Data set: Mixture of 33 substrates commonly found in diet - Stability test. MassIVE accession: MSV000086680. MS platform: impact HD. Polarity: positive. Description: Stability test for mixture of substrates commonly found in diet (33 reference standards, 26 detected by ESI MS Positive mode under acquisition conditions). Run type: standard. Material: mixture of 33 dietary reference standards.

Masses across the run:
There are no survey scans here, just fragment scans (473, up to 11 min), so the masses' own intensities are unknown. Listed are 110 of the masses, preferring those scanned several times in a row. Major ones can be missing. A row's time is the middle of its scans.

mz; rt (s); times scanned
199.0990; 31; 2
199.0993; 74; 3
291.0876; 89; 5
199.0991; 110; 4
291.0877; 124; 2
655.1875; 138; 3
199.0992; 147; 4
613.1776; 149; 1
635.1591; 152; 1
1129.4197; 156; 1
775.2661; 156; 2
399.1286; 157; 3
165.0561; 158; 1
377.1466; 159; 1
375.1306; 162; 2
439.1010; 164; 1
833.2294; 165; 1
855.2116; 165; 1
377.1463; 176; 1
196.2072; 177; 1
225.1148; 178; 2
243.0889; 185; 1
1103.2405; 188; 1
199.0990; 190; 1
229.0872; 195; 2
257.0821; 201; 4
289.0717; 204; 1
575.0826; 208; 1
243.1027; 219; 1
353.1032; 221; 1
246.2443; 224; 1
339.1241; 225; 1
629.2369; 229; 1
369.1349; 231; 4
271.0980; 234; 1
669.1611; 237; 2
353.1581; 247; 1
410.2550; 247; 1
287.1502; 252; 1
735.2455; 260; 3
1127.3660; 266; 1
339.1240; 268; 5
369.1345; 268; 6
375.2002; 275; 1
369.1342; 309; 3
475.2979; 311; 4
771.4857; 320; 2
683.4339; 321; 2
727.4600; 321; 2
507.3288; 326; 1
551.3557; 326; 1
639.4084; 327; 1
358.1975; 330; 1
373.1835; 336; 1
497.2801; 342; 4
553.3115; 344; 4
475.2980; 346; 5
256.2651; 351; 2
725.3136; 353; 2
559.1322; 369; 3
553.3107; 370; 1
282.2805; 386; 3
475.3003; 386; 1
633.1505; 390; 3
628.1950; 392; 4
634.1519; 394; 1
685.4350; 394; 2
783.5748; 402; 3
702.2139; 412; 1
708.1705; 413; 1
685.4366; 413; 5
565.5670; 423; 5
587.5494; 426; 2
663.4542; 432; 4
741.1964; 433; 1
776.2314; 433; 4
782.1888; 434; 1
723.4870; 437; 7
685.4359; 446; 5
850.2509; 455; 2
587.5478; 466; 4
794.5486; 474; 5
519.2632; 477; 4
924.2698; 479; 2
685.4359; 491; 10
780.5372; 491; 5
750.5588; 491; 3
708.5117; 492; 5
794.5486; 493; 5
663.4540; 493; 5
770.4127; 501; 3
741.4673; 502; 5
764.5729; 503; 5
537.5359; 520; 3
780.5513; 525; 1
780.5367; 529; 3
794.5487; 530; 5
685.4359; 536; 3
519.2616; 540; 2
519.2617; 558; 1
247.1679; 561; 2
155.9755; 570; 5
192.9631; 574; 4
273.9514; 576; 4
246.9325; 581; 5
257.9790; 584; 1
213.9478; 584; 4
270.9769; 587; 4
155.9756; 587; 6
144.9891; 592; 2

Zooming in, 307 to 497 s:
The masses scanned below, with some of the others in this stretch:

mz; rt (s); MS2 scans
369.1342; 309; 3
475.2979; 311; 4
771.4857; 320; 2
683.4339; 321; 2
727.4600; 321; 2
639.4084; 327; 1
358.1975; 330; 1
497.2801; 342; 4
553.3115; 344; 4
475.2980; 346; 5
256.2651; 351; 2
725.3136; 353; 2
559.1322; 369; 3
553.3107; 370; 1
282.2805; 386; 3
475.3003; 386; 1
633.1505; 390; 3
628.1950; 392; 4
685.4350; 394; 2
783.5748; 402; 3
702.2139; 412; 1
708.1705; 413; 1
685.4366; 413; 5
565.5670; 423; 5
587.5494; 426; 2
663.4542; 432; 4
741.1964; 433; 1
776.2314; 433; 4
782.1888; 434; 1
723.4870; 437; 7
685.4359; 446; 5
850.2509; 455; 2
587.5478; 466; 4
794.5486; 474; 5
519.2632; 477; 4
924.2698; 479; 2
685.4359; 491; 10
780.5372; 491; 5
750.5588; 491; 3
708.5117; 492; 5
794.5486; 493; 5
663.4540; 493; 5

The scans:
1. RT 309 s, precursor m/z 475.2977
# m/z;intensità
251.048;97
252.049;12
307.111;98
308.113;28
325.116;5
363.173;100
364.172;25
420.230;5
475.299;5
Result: C28H44O4P+; most likely C28H43O4P as [M+H]+. No structure assigned. Confidence 0.90. Class: Organic phosphoric acids and derivatives.

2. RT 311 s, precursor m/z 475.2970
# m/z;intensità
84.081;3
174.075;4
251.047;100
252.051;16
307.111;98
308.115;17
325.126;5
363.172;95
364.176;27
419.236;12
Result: Composition C28H44O4P+; not identified further. This scan alone may not settle the call.

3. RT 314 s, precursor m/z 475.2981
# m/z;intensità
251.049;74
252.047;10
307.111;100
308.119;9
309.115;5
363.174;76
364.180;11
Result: Fragment formulas: 363.174 C20H28O4P+, 307.111 C16H20O4P+, 251.049 C12H12O4P+. C28H44O4P+; most likely C28H43O4P as [M+H]+. No structure assigned. Confidence 0.90. Class: Organic phosphoric acids and derivatives.

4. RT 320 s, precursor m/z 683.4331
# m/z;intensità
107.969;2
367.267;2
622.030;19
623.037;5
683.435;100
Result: Ion formula probably C35H64NaO11+. Another ion of the same compound would help confirm this.

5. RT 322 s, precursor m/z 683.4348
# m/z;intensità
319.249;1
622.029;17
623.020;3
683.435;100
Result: Ion formula probably C35H64NaO11+. Another ion of the same compound would help confirm this.

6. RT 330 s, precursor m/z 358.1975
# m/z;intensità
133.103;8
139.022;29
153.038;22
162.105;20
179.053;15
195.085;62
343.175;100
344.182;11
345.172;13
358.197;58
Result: Peaks explained: 195.085 C11H15OS+, 162.105 C9H12N3+, 153.038 C8H9OS+, 139.022 C7H7OS+. Ion formula probably C20H28N3OS+. Confidence 0.73.

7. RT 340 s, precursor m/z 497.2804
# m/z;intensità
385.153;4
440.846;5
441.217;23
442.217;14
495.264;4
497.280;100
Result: Composition C28H43NaO4P+; not identified further. Another ion of the same compound would help confirm this.

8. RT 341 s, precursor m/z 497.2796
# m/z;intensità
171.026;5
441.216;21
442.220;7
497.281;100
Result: Composition C28H43NaO4P+; not identified further. Another ion of the same compound would help confirm this.

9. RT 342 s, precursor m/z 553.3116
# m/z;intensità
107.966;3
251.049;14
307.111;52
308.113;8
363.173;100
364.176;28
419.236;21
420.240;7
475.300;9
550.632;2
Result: Candidate ion formulas, none certain: C32H45N2O4S+ 0.08.

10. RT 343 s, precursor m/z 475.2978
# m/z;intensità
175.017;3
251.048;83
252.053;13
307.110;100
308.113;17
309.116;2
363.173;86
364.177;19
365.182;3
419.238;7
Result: C28H44O4P+; most likely C28H43O4P as [M+H]+. No structure assigned. Confidence 0.90.

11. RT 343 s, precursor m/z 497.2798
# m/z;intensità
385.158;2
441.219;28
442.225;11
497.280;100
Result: Comes out with scan 10, and together they fit one molecule, C28H43O4P, as [M+H]+ there and [M+Na]+ here. That would make the ion C28H43NaO4P+.

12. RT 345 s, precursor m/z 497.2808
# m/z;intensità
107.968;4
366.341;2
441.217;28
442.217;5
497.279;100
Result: Elutes with scan 10, and together they fit one molecule, C28H43O4P, as [M+H]+ there and [M+Na]+ here. That would make the ion C28H43NaO4P+.

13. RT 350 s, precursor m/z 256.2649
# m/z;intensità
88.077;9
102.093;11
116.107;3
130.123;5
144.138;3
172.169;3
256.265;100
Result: Fragments: 102.093 C5H12NO+, 88.077 C4H10NO+. [M+H]+ of C16H33NO; probably Palmitamide, CCCCCCCCCCCCCCCC(N)=O or a near isomer. Confidence 0.75. Class: Fatty Acyls.

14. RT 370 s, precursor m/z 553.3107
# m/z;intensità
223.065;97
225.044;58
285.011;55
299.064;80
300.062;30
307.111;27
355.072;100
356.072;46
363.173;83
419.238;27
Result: Likely siloxane background ion. Confidence 0.95.

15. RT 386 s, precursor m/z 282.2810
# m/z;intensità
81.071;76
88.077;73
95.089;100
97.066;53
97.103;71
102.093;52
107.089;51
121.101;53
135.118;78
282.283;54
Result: Composition C18H36NO+; not identified further. Confidence 0.99.

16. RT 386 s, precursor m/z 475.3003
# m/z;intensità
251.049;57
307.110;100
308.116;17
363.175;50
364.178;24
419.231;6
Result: C28H44O4P+; most likely C28H43O4P as [M+H]+. No structure assigned. Confidence 0.90. Class: Organic phosphoric acids and derivatives.

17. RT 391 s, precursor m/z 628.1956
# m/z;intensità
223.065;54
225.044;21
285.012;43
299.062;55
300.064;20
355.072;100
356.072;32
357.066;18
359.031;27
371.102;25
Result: Likely siloxane background ion. Confidence 0.95.

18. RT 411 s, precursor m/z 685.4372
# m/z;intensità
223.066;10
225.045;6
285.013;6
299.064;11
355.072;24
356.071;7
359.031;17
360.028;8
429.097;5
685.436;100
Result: Likely siloxane background ion. Confidence 0.95.

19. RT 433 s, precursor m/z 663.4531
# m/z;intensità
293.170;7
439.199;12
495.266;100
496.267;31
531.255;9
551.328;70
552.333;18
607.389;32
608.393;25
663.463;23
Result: C42H63O4P, seen as [M+H]+. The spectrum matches Tris(2,4-di-tert-butylphenyl)phosphate, CC(C)(C)c1cc(C(C)(C)C)ccc1OP(=O)(Oc1ccc(C(C)(C)C)cc1C(C)(C)C)Oc1ccc(C(C)(C)C)cc1C(C)(C)C (MSI level 2).

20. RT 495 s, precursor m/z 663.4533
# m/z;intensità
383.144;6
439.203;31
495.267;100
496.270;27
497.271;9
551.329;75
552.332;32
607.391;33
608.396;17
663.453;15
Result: Fragment formulas: 551.329 C34H48O4P+, 495.267 C30H40O4P+. C42H63O4P, seen as [M+H]+. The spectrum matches Tris(2,4-di-tert-butylphenyl)phosphate, CC(C)(C)c1ccc(OP(=O)(Oc2ccc(C(C)(C)C)cc2C(C)(C)C)Oc2ccc(C(C)(C)C)cc2C(C)(C)C)c(C(C)(C)C)c1 (MSI level 2). (Organic acids and derivatives / Organic phosphoric acids and derivatives)

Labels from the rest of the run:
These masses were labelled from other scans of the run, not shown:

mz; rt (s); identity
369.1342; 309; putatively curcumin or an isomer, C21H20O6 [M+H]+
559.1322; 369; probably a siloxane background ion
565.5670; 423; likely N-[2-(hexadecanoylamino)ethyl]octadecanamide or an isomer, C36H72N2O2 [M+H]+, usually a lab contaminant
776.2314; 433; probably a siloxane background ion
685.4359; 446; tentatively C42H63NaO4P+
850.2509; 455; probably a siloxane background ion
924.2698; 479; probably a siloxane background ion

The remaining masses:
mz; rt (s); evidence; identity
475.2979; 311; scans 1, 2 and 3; probably C28H43O4P [M+H]+
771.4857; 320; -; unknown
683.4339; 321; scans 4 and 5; tentatively C35H64NaO11+
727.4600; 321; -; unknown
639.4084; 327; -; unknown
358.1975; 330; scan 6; tentatively C20H28N3OS+
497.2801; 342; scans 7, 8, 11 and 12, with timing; probably [M+Na]+ of the molecule that gives 475.2980 (C28H43O4P)
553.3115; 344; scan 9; unknown
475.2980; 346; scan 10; probably C28H43O4P [M+H]+
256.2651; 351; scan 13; likely Palmitamide or an isomer, C16H33NO [M+H]+, usually a lab contaminant
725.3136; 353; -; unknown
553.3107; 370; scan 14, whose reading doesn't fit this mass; unknown
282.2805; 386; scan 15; C18H36NO+
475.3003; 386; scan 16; probably C28H43O4P [M+H]+
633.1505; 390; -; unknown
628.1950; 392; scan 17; probably a siloxane background ion
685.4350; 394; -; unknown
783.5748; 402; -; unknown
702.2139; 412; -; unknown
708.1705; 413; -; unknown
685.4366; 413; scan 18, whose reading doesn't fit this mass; unknown
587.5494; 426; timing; probably [M+Na]+ of the molecule that gives 565.5670 (likely N-[2-(hexadecanoylamino)ethyl]octadecanamide or an isomer), usually a lab contaminant
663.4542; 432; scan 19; putatively Tris(2,4-di-tert-butylphenyl)phosphate, C42H63O4P [M+H]+, usually a lab contaminant
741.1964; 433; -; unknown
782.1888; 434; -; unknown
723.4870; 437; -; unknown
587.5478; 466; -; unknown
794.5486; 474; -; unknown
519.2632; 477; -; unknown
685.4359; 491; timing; probably [M+Na]+ of the molecule that gives 663.4540 (putatively Tris(2,4-di-tert-butylphenyl)phosphate), usually a lab contaminant
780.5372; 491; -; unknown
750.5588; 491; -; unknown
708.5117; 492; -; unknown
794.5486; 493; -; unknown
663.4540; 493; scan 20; putatively Tris(2,4-di-tert-butylphenyl)phosphate, C42H63O4P [M+H]+, usually a lab contaminant

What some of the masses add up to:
- At 346 s, 2 masses probably come from one molecule, C28H43O4P: 475.2980 [M+H]+ and 497.2801 [M+Na]+.
- At 423 s, 2 masses probably come from one molecule, likely N-[2-(hexadecanoylamino)ethyl]octadecanamide or an isomer (C36H72N2O2), usually a lab contaminant: 565.5670 [M+H]+ and 587.5494 [M+Na]+.
- At 493 s, 2 masses probably come from one molecule, putatively Tris(2,4-di-tert-butylphenyl)phosphate (C42H63O4P), usually a lab contaminant: 663.4540 [M+H]+ and 685.4359 [M+Na]+.